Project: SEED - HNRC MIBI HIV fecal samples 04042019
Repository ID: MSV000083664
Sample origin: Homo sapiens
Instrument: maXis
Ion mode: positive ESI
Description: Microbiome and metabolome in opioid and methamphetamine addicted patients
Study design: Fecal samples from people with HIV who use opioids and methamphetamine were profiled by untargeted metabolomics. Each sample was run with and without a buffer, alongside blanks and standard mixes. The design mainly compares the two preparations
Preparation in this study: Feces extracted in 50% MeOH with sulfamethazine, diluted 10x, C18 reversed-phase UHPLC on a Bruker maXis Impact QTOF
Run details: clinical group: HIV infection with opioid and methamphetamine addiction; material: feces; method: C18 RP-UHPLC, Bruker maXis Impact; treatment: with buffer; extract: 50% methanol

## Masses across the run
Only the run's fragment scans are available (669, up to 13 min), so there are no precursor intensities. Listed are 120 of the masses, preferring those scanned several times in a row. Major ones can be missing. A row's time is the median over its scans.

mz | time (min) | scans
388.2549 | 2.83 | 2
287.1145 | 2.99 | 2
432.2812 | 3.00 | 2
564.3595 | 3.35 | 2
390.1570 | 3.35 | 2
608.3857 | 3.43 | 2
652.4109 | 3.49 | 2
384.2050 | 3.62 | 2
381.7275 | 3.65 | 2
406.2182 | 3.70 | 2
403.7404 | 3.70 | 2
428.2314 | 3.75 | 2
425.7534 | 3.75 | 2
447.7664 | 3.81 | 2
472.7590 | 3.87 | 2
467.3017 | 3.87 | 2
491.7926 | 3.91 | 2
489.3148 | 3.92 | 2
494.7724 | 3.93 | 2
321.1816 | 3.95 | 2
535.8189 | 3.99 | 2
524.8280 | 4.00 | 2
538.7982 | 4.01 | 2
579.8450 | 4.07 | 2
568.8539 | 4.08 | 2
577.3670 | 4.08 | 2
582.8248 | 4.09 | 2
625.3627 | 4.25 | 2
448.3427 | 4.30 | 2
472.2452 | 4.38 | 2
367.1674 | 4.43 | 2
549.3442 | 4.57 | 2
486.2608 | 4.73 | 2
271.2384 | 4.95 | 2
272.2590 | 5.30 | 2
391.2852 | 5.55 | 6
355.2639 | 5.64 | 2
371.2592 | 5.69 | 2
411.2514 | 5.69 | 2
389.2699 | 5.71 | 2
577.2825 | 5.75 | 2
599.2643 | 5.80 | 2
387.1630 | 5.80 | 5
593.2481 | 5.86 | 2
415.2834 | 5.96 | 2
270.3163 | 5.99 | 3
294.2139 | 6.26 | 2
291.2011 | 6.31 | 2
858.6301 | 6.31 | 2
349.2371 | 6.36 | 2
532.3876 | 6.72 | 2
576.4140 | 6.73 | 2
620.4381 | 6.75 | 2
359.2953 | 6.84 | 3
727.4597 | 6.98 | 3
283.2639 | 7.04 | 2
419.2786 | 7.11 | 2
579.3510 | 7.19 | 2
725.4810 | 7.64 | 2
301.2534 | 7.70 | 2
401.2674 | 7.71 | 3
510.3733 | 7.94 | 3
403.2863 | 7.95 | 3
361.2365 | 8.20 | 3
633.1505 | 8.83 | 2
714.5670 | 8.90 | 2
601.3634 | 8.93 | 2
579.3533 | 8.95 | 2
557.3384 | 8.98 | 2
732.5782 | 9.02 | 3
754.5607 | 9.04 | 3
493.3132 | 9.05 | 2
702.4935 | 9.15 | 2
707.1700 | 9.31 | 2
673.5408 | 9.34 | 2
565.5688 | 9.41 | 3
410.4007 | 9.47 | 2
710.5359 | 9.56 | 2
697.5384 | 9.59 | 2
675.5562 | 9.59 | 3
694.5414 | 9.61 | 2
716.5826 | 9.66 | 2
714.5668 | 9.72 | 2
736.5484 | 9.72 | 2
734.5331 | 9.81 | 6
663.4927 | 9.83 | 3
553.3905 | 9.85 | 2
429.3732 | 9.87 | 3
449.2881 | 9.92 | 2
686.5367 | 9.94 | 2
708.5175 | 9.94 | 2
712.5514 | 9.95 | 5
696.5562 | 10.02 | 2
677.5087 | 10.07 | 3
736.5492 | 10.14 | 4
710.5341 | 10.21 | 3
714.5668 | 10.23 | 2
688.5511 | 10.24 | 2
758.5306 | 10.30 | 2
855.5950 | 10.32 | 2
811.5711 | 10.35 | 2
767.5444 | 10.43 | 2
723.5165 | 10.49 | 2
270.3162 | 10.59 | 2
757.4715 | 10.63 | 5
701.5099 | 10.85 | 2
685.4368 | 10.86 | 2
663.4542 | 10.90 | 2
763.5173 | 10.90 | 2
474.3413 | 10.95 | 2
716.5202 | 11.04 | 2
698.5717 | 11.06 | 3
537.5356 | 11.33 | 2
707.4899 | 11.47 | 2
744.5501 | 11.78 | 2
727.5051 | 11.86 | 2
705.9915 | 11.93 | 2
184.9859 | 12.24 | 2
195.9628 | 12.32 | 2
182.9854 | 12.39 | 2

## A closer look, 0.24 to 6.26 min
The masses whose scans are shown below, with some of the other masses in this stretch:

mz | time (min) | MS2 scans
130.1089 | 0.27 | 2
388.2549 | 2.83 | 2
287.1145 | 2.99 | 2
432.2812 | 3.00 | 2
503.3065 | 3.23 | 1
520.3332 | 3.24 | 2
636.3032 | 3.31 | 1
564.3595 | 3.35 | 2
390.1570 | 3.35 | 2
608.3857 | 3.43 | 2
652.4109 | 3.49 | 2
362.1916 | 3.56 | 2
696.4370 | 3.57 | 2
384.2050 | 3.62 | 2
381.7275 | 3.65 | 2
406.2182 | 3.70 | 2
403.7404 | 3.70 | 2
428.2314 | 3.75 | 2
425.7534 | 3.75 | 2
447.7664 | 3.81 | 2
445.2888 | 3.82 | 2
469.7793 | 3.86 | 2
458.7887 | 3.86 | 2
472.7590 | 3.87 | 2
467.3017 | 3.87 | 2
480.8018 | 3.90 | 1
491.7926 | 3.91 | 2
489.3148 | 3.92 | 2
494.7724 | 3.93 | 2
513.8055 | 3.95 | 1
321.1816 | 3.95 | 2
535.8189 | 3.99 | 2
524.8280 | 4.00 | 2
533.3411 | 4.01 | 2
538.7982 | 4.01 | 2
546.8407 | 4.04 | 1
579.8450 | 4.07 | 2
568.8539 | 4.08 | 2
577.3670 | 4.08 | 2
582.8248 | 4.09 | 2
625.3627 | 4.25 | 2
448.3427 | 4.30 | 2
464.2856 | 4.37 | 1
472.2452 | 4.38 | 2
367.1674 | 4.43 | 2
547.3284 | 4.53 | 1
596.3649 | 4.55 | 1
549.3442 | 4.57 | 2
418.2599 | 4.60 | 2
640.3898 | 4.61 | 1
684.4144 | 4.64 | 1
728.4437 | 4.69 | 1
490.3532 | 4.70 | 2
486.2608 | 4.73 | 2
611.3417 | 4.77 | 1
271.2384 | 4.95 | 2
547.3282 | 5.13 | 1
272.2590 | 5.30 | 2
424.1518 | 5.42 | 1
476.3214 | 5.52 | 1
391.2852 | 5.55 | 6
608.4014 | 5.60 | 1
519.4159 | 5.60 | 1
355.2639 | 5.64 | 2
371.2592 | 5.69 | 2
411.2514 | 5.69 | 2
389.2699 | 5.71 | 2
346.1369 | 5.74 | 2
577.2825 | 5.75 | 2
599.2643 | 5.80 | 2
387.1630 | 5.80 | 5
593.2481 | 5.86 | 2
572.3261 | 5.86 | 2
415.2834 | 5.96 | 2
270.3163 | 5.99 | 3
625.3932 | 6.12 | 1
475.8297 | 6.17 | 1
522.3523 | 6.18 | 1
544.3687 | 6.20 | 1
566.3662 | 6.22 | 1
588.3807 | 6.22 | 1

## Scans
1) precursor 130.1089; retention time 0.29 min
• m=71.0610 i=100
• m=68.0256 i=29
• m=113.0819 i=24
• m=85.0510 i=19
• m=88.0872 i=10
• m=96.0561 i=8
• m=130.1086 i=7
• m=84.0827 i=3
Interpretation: Ion C4H12N5+, likely [M+H]+ of C4H11N5; structure open. Class: Organonitrogen compounds.
Peak assignments: 71.0610 C3H7N2+ (loss of CH5N3) | 88.0872 C3H10N3+ (loss of CH2N2) | 113.0819 C4H9N4+ (loss of NH3) | 130.1086 precursor

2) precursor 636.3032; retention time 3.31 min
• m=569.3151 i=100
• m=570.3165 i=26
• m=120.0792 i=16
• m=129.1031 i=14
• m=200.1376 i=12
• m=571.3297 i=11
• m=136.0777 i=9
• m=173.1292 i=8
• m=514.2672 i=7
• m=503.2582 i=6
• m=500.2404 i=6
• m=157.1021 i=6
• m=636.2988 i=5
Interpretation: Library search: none. No formula scored well. By mass alone: 157.1021 C12H13+, 129.1031 C6H13N2O+.

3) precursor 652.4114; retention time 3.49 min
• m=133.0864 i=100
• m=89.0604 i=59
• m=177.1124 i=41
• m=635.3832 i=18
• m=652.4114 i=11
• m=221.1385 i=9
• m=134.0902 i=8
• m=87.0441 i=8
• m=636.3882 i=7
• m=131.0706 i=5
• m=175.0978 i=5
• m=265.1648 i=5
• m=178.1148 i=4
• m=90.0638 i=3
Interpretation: Formula C28H58O15, ion [M+NH4]+. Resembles HO-PEG14-OH (O(CCOCCOCCOCCOCCOCCOCCO)CCOCCOCCOCCOCCOCCOCCO) but not peak for peak; possibly an isomer.
Peak assignments: 87.0441 C4H7O2+ | 89.0604 C4H9O2+ | 131.0706 C6H11O3+ | 133.0864 C6H13O3+ | 175.0978 C8H15O4+ | 177.1124 C8H17O4+ | 221.1385 C10H21O5+ | 652.4114 precursor

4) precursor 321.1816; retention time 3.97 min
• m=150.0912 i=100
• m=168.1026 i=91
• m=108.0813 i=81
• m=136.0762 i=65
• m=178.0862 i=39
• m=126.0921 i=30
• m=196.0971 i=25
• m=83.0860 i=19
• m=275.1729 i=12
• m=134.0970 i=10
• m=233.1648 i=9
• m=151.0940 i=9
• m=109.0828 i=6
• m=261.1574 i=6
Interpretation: Ion C17H25N2O4+, likely [M+H]+ of C17H24N2O4; structure open.
Peak assignments: 83.0860 C6H11+ | 108.0813 C7H10N+ | 126.0921 C7H12NO+ | 134.0970 C9H12N+ | 136.0762 C8H10NO+ | 150.0912 C9H12NO+ | 168.1026 C9H14NO2+ | 178.0862 C10H12NO2+ | 196.0971 C10H14NO3+ | 233.1648 C14H21N2O+ (loss of C3H4O3)

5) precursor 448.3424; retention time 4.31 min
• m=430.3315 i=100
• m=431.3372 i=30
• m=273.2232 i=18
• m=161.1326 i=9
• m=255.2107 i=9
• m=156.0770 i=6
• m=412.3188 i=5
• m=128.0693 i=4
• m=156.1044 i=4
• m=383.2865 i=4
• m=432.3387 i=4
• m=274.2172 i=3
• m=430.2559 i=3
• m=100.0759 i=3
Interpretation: The ion is C27H46NO4+. Class: Steroids and steroid derivatives.
Peak assignments: 161.1326 C12H17+ | 255.2107 C19H27+ | 273.2232 C19H29O+ | 430.3315 C27H44NO3+ (loss of H2O)

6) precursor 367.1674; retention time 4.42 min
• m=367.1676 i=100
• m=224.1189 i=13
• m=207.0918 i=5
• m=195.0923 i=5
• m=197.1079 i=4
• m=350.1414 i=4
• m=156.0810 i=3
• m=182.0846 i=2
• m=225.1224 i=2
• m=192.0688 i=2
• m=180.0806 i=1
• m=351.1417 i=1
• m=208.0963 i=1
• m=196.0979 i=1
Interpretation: Tentative: Rilpivirine (C22H18N6, [M+H]+), Cc1cc(C=CC#N)cc(C)c1Nc1ccnc(Nc2ccc(C#N)cc2)n1, or a close isomer. Compound class: Benzenoids > Benzene and substituted derivatives.
Peak assignments: 156.0810 C11H10N+ | 180.0806 C13H10N+ | 182.0846 C12H10N2+• | 192.0688 C13H8N2+• | 195.0923 C13H11N2+ | 197.1079 C13H13N2+ | 207.0918 C14H11N2+ | 224.1189 C14H14N3+ | 350.1414 C22H16N5+ (loss of NH3) | 367.1676 precursor

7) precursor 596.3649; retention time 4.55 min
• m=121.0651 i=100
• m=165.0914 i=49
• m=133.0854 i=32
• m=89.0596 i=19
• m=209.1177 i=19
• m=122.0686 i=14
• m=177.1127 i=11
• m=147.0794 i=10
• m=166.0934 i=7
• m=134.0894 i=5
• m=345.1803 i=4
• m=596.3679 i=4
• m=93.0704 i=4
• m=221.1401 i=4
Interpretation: Likely OCCOCCOCCOCCOCCOCCOCCOCCOCCOCCOCCOc1ccccc1 (C28H50O12, [M+NH4]+). Class: Phenol ethers.
Peak assignments: 89.0596 C4H9O2+ | 93.0704 C7H9+ | 121.0651 C8H9O+ | 133.0854 C6H13O3+ | 165.0914 C10H13O2+ | 177.1127 C8H17O4+ | 209.1177 C12H17O3+ | 596.3679 precursor
Structure candidates for C28H50O12 [M+NH4]+, most likely first: OCCOCCOCCOCCOCCOCCOCCOCCOCCOCCOCCOc1ccccc1, p=0.75 | not listed, p=0.25

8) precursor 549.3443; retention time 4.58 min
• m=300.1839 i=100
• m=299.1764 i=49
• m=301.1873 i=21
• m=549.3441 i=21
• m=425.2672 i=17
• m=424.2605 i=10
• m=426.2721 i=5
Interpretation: Ion C32H45N4O4+, likely [M+H]+ of C32H44N4O4; structure open. Class: Tetrapyrroles and derivatives. This scan alone may not settle the call.
Peak assignments: 299.1764 C18H23N2O2+ | 300.1839 C18H24N2O2+• | 424.2605 C25H34N3O3+ | 425.2672 C25H35N3O3+• | 549.3441 precursor

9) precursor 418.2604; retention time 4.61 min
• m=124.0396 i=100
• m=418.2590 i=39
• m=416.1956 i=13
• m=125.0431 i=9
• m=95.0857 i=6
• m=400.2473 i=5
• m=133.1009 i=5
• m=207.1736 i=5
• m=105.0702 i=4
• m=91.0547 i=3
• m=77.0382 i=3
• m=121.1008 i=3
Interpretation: Formula only (level 4): C24H35NO5, [M+H]+.
Peak assignments: 95.0857 C7H11+ | 124.0396 C6H6NO2+ | 133.1009 C10H13+ | 400.2473 C24H34NO4+ (loss of H2O) | 418.2590 precursor

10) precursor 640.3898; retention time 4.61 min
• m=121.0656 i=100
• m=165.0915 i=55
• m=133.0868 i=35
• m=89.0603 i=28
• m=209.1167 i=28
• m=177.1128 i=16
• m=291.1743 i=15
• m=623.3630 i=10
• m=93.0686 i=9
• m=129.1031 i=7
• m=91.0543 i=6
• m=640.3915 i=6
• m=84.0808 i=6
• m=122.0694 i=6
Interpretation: Likely OCCOCCOCCOCCOCCOCCOCCOCCOCCOCCOCCOCCOc1ccccc1 (C30H54O13, [M+NH4]+). Class: Phenol ethers.
Peak assignments: 89.0603 C4H9O2+ | 91.0543 C7H7+ | 121.0656 C8H9O+ | 133.0868 C6H13O3+ | 165.0915 C10H13O2+ | 177.1128 C8H17O4+ | 209.1167 C12H17O3+ | 291.1743 C21H23O+ | 623.3630 C30H55O13+ (loss of NH3) | 640.3915 precursor
Structure candidates for C30H54O13 [M+NH4]+, most likely first: OCCOCCOCCOCCOCCOCCOCCOCCOCCOCCOCCOCCOc1ccccc1, p=0.73 | not listed, p=0.27

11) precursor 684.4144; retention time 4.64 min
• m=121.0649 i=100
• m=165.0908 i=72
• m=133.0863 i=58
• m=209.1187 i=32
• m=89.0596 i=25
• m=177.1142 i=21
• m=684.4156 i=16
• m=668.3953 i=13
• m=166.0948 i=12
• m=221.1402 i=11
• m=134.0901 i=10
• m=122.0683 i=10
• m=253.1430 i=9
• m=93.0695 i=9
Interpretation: Tentatively OCCOCCOCCOCCOCCOCCOCCOCCOCCOCCOCCOCCOCCOc1ccccc1 (C32H58O14, [M+NH4]+). Class: Phenol ethers.
Peak assignments: 89.0596 C4H9O2+ | 93.0695 C7H9+ | 121.0649 C8H9O+ | 133.0863 C6H13O3+ | 165.0908 C10H13O2+ | 209.1187 C12H17O3+ | 253.1430 C14H21O4+ | 684.4156 precursor
Structure candidates for C32H58O14 [M+NH4]+, most likely first: OCCOCCOCCOCCOCCOCCOCCOCCOCCOCCOCCOCCOCCOc1ccccc1, p=0.58 | not listed, p=0.42

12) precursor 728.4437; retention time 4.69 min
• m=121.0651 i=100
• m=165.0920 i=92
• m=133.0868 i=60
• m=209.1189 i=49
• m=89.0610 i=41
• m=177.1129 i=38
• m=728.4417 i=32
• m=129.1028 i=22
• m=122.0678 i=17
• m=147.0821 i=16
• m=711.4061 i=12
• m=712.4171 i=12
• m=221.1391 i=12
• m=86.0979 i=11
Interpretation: Tentatively OCCOCCOCCOCCOCCOCCOCCOCCOCCOCCOCCOCCOCCOCCOc1ccccc1 (C34H62O15, [M+NH4]+). Class: Phenol ethers.
Peak assignments: 121.0651 C8H9O+ | 133.0868 C6H13O3+ | 165.0920 C10H13O2+ | 177.1129 C8H17O4+ | 209.1189 C12H17O3+ | 221.1391 C10H21O5+ | 728.4417 precursor
Structure candidates for C34H62O15 [M+NH4]+, most likely first: OCCOCCOCCOCCOCCOCCOCCOCCOCCOCCOCCOCCOCCOCCOc1ccccc1, p=0.68 | not listed, p=0.32

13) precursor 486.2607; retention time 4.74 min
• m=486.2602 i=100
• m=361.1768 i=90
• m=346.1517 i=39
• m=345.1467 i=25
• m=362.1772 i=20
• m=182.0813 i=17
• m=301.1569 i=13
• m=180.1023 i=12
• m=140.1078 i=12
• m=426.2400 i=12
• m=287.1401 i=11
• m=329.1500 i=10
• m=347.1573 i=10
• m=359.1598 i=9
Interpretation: Ion C26H36N3O6+, likely [M+H]+ of C26H35N3O6; structure open.
Peak assignments: 140.1078 C8H14NO+ | 180.1023 C10H14NO2+ | 182.0813 C9H12NO3+ | 287.1401 C16H19N2O3+ | 301.1569 C17H21N2O3+ | 329.1500 C18H21N2O4+ | 345.1467 C18H21N2O5+ | 346.1517 C18H22N2O5+• | 359.1598 C19H23N2O5+ | 361.1768 C19H25N2O5+ | 426.2400 C24H32N3O4+ (loss of C2H4O2) | 486.2602 precursor

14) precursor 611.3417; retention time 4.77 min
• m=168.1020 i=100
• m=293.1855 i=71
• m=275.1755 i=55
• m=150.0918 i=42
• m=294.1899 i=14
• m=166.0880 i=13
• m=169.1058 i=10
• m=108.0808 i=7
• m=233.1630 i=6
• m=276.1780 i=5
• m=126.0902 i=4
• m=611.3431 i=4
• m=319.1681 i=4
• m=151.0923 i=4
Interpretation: Tentative composition C33H47N4O7+. Class: Tetrapyrroles and derivatives.
Peak assignments: 108.0808 C7H10N+ | 150.0918 C9H12NO+ | 168.1020 C9H14NO2+ | 275.1755 C16H23N2O2+ | 293.1855 C16H25N2O3+ | 611.3431 precursor

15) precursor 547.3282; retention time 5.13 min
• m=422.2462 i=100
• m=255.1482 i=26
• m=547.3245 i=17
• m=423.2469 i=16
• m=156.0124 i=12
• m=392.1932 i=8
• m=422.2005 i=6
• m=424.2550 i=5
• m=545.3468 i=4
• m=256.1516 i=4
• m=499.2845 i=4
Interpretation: Tentative composition C32H43N4O4+. Class: Tetrapyrroles and derivatives. This scan alone may not settle the call.
Peak assignments: 255.1482 C13H21NO4+• | 547.3245 precursor

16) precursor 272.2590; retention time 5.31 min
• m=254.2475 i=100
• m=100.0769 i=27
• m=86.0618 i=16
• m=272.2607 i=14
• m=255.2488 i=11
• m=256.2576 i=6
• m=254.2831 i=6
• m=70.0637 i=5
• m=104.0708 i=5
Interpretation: Tentative composition C16H34NO2+. This scan alone may not settle the call.
Peak assignments: 100.0769 C5H10NO+ | 104.0708 C4H10NO2+ | 254.2475 C16H32NO+ (loss of H2O) | 272.2607 precursor

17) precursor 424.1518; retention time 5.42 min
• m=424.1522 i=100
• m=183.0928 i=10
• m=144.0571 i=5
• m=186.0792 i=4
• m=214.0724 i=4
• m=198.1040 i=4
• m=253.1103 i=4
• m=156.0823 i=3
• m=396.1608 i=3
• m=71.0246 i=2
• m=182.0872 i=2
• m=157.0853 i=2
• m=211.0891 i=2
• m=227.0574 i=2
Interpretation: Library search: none. No formula scored well. By mass alone: 71.0246 C2H3N2O+.

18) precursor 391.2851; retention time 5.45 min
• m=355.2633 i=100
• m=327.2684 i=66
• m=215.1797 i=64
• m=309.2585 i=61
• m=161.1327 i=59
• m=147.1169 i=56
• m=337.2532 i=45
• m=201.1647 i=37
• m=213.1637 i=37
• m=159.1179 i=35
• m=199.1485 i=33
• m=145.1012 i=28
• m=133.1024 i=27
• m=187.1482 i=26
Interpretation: C24H38O4, seen as [M+H]+. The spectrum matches 12-Ketolithocholic acid, CC(CCC(=O)O)C1CCC2C3CCC4CC(O)CCC4(C)C3CC(=O)C12C (MSI level 2). Belongs to Lipids and lipid-like molecules / Steroids and steroid derivatives.
Peak assignments: 133.1024 C10H13+ | 145.1012 C11H13+ | 147.1169 C11H15+ | 159.1179 C12H15+ | 161.1327 C12H17+ | 187.1482 C14H19+ | 199.1485 C15H19+ | 201.1647 C15H21+ | 213.1637 C16H21+ | 215.1797 C16H23+ | 309.2585 C23H33+ | 327.2684 C23H35O+ (loss of CH2O2 + H2O) | 337.2532 C24H33O+ (loss of 3 H2O) | 355.2633 C24H35O2+ (loss of 2 H2O)

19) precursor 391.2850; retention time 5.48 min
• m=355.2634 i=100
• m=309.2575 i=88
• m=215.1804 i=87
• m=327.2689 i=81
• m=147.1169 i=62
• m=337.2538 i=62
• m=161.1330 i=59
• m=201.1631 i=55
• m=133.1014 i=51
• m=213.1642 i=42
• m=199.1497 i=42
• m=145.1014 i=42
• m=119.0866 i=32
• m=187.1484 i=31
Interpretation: Neutral formula C24H38O4 ([M+H]+); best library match 12-Ketolithocholic acid, SMILES CC(CCC(=O)O)C1CCC2C3CCC4CC(O)CCC4(C)C3CC(=O)C12C. Isomers are not excluded. Belongs to Lipids and lipid-like molecules / Steroids and steroid derivatives.
Peak assignments: 119.0866 C9H11+ | 133.1014 C10H13+ | 145.1014 C11H13+ | 147.1169 C11H15+ | 161.1330 C12H17+ | 187.1484 C14H19+ | 199.1497 C15H19+ | 213.1642 C16H21+ | 215.1804 C16H23+ | 309.2575 C23H33+ | 327.2689 C23H35O+ (loss of CH2O2 + H2O) | 337.2538 C24H33O+ (loss of 3 H2O) | 355.2634 C24H35O2+ (loss of 2 H2O)

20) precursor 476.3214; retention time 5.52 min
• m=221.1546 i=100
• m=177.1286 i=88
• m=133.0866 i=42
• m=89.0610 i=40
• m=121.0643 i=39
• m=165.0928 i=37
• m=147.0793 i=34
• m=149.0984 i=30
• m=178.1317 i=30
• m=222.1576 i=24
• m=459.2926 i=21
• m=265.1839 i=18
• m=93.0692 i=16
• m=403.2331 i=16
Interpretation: Ion C24H46NO8+, likely [M+NH4]+ of C24H42O8; structure open. This scan alone may not settle the call.
Peak assignments: 93.0692 C7H9+ | 121.0643 C8H9O+ | 133.0866 C6H13O3+ | 177.1286 C12H17O+ | 221.1546 C14H21O2+ | 403.2331 C20H35O8+ (loss of C4H11N)
Structure candidates for C24H42O8 [M+NH4]+, most likely first: CC(C)(C)c1ccc(OCCOCCOCCOCCOCCOCCOCCO)cc1 (in silico), p=0.14 | not listed, p=0.86

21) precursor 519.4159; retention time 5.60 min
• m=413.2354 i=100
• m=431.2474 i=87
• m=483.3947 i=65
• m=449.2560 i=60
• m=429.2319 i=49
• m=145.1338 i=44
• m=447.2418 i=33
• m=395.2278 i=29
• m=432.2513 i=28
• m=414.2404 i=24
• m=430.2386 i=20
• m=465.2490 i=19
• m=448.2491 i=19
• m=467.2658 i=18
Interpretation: Tentative composition C31H55N2O4+. This scan alone may not settle the call. Some main peaks are unassigned, so the spectrum may be mixed.

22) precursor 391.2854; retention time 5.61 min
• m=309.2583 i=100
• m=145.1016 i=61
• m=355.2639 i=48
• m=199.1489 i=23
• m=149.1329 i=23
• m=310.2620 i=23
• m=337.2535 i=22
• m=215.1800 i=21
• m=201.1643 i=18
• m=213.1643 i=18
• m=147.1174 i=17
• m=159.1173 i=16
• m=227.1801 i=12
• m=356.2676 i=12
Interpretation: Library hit: 12-Ketolithocholic acid; C24H38O4; [M+H]+; CC(CCC(=O)O)C1CCC2C3CCC4CC(O)CCC4(C)C3CC(=O)C12C. Stereochemistry is not determined. Class: Lipids and lipid-like molecules / Steroids and steroid derivatives.
Peak assignments: 145.1016 C11H13+ | 147.1174 C11H15+ | 149.1329 C11H17+ | 159.1173 C12H15+ | 199.1489 C15H19+ | 201.1643 C15H21+ | 213.1643 C16H21+ | 215.1800 C16H23+ | 227.1801 C17H23+ | 309.2583 C23H33+ | 337.2535 C24H33O+ (loss of 3 H2O) | 355.2639 C24H35O2+ (loss of 2 H2O)

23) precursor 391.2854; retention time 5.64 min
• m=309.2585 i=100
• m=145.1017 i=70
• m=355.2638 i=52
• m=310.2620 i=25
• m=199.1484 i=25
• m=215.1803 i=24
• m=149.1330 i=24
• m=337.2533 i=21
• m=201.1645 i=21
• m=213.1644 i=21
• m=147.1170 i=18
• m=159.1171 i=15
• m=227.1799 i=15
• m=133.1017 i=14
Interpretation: Neutral formula C24H38O4 ([M+H]+); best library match 12-Ketolithocholic acid, SMILES CC(CCC(=O)O)C1CCC2C3CCC4CC(O)CCC4(C)C3CC(=O)C12C. Stereochemistry is not determined. Belongs to Steroids and steroid derivatives.
Peak assignments: 133.1017 C10H13+ | 145.1017 C11H13+ | 147.1170 C11H15+ | 149.1330 C11H17+ | 159.1171 C12H15+ | 199.1484 C15H19+ | 201.1645 C15H21+ | 213.1644 C16H21+ | 215.1803 C16H23+ | 227.1799 C17H23+ | 309.2585 C23H33+ | 337.2533 C24H33O+ (loss of 3 H2O) | 355.2638 C24H35O2+ (loss of 2 H2O)

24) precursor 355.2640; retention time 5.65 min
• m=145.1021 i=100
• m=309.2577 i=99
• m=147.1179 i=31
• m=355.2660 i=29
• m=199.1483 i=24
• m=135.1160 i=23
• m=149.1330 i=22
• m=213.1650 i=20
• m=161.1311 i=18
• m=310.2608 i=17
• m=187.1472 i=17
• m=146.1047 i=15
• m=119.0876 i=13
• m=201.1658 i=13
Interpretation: The ion is C24H35O2+. Class: Steroids and steroid derivatives. May be an in-source fragment.
Peak assignments: 145.1021 C11H13+ | 147.1179 C11H15+ | 149.1330 C11H17+ | 199.1483 C15H19+ | 213.1650 C16H21+ | 309.2577 C23H33+ (loss of CH2O2) | 355.2660 precursor

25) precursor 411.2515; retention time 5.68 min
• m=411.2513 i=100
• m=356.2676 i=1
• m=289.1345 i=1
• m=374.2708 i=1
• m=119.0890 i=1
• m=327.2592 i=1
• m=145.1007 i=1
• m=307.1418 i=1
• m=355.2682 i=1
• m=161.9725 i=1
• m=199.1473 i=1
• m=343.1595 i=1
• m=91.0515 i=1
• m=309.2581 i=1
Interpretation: Tentative composition C24H36NaO4+.

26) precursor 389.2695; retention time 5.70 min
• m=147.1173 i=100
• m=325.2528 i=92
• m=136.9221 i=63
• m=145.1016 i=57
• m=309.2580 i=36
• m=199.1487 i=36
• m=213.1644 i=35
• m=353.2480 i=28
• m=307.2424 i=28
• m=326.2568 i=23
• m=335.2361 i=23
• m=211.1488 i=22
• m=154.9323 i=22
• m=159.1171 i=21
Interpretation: Tentatively 3,12-Diketocholanic acid, CC(CCC(=O)O)C1CCC2C3CCC4CC(=O)CCC4(C)C3CC(=O)C12C (C24H36O4, [M+H]+). Class: Steroids and steroid derivatives.
Peak assignments: 145.1016 C11H13+ | 147.1173 C11H15+ | 159.1171 C12H15+ | 199.1487 C15H19+ | 211.1488 C16H19+ | 213.1644 C16H21+ | 307.2424 C23H31+ | 309.2580 C23H33+ (loss of CH4O4) | 325.2528 C23H33O+ (loss of CH2O2 + H2O) | 335.2361 C24H31O+ (loss of 3 H2O) | 353.2480 C24H33O2+ (loss of 2 H2O)
Structure candidates for C24H36O4 [M+H]+, most likely first: 3,12-Diketocholanic acid, CC(CCC(=O)O)C1CCC2C3CCC4CC(=O)CCC4(C)C3CC(=O)C12C, p=0.67 | 7,12-Dioxo-5beta-cholan-24-oic acid, CC(CCC(=O)O)C1CCC2C3C(=O)CC4CCCCC4(C)C3CC(=O)C12C, p=0.03 | not listed, p=0.30

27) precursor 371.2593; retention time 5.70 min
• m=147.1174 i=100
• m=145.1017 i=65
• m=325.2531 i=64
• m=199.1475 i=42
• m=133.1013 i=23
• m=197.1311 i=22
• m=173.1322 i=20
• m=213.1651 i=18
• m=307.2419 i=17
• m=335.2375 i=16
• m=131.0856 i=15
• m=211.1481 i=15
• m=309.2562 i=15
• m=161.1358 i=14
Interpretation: Comes out with scan 26, and the two masses fit one molecule, C24H36O4, as [M+H]+ there and [M+H-H2O]+ here. So this ion is probably C24H35O3+.
Peak assignments: 131.0856 C10H11+ | 133.1013 C10H13+ | 145.1017 C11H13+ | 147.1174 C11H15+ | 173.1322 C13H17+ | 211.1481 C16H19+ | 213.1651 C16H21+ | 307.2419 C23H31+ (loss of CH2O2 + H2O) | 325.2531 C23H33O+ (loss of CH2O2) | 335.2375 C24H31O+ (loss of 2 H2O)

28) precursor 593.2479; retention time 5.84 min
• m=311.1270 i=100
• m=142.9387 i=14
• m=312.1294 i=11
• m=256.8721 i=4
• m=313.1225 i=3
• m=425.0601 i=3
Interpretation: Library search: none. Ranked ion formulas (unconfirmed): C27H42KN2O10+, score 0.10.

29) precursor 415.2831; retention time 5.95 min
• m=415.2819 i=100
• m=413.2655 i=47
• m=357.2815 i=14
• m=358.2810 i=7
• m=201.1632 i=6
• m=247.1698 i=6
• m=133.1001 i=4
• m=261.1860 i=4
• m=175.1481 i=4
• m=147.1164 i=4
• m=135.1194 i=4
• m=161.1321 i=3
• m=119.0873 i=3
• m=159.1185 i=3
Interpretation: The ion is C24H40NaO4+.

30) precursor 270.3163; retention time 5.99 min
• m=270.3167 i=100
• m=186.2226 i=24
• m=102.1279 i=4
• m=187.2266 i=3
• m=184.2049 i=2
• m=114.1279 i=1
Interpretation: The ion is C18H40N+. Class: Organonitrogen compounds.
Peak assignments: 102.1279 C6H16N+ | 186.2226 C12H28N+ (loss of C6H12) | 270.3167 precursor

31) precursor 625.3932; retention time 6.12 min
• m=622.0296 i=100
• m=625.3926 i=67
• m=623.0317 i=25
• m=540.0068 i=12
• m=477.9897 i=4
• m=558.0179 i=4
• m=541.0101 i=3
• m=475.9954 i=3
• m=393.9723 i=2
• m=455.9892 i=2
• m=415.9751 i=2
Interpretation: Tentative composition C34H57O10+. This spectrum alone may not be enough to confirm it. Some main peaks are unassigned, so the spectrum may be mixed.

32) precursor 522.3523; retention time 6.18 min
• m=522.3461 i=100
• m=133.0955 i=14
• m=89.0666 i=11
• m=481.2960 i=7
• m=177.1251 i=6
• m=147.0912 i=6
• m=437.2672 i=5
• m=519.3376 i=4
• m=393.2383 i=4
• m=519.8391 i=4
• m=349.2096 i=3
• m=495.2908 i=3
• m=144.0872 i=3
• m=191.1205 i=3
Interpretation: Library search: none. No formula scored well. By mass alone: 147.0912 C9H11N2+.

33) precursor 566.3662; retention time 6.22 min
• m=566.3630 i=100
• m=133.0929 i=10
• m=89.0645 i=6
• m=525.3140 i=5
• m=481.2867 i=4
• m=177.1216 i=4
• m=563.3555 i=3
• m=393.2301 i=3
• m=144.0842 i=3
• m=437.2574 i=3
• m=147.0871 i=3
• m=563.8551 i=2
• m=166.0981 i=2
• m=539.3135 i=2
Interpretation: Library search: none. No formula scored well.

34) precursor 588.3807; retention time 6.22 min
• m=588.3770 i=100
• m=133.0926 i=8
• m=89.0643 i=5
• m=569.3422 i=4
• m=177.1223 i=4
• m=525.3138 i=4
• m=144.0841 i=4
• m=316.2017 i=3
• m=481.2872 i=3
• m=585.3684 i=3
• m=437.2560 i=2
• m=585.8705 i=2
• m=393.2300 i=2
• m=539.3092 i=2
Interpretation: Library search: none. No formula scored well.

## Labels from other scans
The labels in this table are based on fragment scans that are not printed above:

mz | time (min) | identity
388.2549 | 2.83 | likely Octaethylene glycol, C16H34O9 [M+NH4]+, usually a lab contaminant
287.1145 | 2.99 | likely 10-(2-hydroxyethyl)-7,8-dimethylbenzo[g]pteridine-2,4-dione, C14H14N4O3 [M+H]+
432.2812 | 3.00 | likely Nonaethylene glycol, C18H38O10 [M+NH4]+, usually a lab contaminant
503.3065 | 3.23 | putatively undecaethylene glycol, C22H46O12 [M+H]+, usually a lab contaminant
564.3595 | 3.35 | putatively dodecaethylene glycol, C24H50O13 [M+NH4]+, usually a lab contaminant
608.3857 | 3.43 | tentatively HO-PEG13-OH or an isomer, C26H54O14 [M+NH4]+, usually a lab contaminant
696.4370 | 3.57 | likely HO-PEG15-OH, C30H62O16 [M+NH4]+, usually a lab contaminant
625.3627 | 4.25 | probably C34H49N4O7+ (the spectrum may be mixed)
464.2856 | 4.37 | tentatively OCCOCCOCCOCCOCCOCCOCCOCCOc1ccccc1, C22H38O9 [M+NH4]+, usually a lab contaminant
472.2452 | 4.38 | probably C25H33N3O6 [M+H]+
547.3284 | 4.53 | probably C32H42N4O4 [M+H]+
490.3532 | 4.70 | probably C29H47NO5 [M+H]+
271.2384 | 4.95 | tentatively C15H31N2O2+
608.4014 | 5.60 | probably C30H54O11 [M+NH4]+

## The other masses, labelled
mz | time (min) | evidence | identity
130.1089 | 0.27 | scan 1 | probably C4H11N5 [M+H]+
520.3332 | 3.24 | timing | probably [M+NH4]+ of the molecule that gives 503.3065 (putatively undecaethylene glycol), usually a lab contaminant
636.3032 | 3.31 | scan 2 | unassigned
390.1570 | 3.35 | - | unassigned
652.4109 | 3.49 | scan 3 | tentatively HO-PEG14-OH or an isomer, C28H58O15 [M+NH4]+, usually a lab contaminant
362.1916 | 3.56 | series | likely an ethoxylated polymer, one of a series 44.026 Da apart in neutral mass
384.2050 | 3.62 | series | likely an ethoxylated polymer, one of a series 44.026 Da apart in neutral mass
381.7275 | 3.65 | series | likely an ethoxylated polymer, one of a series 44.026 Da apart in neutral mass
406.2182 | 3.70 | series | likely an ethoxylated polymer, one of a series 44.026 Da apart in neutral mass
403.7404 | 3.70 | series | likely an ethoxylated polymer, one of a series 44.026 Da apart in neutral mass
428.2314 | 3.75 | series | likely an ethoxylated polymer, one of a series 44.026 Da apart in neutral mass
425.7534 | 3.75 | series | likely an ethoxylated polymer, one of a series 44.026 Da apart in neutral mass
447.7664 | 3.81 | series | likely an ethoxylated polymer, one of a series 44.026 Da apart in neutral mass
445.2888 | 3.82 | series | likely an ethoxylated polymer, one of a series 44.026 Da apart in neutral mass
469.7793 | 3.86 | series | likely an ethoxylated polymer, one of a series 44.026 Da apart in neutral mass
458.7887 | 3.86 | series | likely an ethoxylated polymer, one of a series 44.026 Da apart in neutral mass
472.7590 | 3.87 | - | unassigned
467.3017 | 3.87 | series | likely an ethoxylated polymer, one of a series 44.026 Da apart in neutral mass
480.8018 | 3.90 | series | likely an ethoxylated polymer, one of a series 44.026 Da apart in neutral mass
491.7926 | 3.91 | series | likely an ethoxylated polymer, one of a series 44.026 Da apart in neutral mass
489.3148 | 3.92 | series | likely an ethoxylated polymer, one of a series 44.026 Da apart in neutral mass
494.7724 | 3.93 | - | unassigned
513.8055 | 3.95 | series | likely an ethoxylated polymer, one of a series 44.026 Da apart in neutral mass
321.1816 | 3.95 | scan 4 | probably C17H24N2O4 [M+H]+
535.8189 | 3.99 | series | likely an ethoxylated polymer, one of a series 44.026 Da apart in neutral mass
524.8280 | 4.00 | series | likely an ethoxylated polymer, one of a series 44.026 Da apart in neutral mass
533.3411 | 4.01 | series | likely an ethoxylated polymer, one of a series 44.026 Da apart in neutral mass
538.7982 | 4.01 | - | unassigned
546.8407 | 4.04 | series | likely an ethoxylated polymer, one of a series 44.026 Da apart in neutral mass
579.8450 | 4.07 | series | likely an ethoxylated polymer, one of a series 44.026 Da apart in neutral mass
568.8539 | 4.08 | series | likely an ethoxylated polymer, one of a series 44.026 Da apart in neutral mass
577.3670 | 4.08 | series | likely an ethoxylated polymer, one of a series 44.026 Da apart in neutral mass
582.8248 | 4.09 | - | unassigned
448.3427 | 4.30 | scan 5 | C27H46NO4+
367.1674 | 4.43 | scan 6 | tentatively Rilpivirine or an isomer, C22H18N6 [M+H]+
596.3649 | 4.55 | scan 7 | likely OCCOCCOCCOCCOCCOCCOCCOCCOCCOCCOCCOc1ccccc1, C28H50O12 [M+NH4]+, usually a lab contaminant
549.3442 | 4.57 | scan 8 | probably C32H44N4O4 [M+H]+
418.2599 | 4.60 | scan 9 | probably C24H35NO5 [M+H]+
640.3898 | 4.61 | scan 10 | likely OCCOCCOCCOCCOCCOCCOCCOCCOCCOCCOCCOCCOc1ccccc1, C30H54O13 [M+NH4]+, usually a lab contaminant
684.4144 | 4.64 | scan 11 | tentatively OCCOCCOCCOCCOCCOCCOCCOCCOCCOCCOCCOCCOCCOc1ccccc1, C32H58O14 [M+NH4]+, usually a lab contaminant
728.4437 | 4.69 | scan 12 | tentatively OCCOCCOCCOCCOCCOCCOCCOCCOCCOCCOCCOCCOCCOCCOc1ccccc1, C34H62O15 [M+NH4]+, usually a lab contaminant
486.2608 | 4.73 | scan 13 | probably C26H35N3O6 [M+H]+
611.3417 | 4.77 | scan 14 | tentatively C33H47N4O7+
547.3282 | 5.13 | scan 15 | tentatively C32H43N4O4+
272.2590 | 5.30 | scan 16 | tentatively C16H34NO2+
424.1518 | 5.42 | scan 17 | unassigned
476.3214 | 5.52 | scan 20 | probably C24H42O8 [M+NH4]+
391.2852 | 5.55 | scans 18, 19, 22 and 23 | putatively 12-Ketolithocholic acid, C24H38O4 [M+H]+
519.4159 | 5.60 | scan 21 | tentatively C31H55N2O4+ (the spectrum may be mixed)
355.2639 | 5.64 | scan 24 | C24H35O2+
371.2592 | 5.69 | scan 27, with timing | probably [M+H-H2O]+ of the molecule that gives 389.2699 (tentatively 3,12-Diketocholanic acid)
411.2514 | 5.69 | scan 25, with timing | probably [M+Na]+ of the molecule that gives 389.2699 (tentatively 3,12-Diketocholanic acid)
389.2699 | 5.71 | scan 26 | tentatively 3,12-Diketocholanic acid, C24H36O4 [M+H]+
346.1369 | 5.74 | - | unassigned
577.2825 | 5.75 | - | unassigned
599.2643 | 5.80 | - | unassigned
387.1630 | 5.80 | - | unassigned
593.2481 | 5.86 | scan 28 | unassigned
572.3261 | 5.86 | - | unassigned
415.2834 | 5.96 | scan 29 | probably C24H40NaO4+
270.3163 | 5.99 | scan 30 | C18H40N+
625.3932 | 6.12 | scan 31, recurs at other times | tentatively C34H57O10+ (the spectrum may be mixed) (perhaps background, or a peak's tail)
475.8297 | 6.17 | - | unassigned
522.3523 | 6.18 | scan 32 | unassigned
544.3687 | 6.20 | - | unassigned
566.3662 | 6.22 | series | likely an ethoxylated polymer, one of a series 44.026 Da apart in neutral mass
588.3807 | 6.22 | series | likely an ethoxylated polymer, one of a series 44.026 Da apart in neutral mass

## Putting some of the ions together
- At 3.23 min, 2 masses probably come from one molecule, putatively undecaethylene glycol (C22H46O12), usually a lab contaminant: 503.3065 [M+H]+ and 520.3332 [M+NH4]+.
- At 5.71 min, 3 masses probably come from one molecule, tentatively 3,12-Diketocholanic acid (C24H36O4): 389.2699 [M+H]+, 411.2514 [M+Na]+ and 371.2592 [M+H-H2O]+.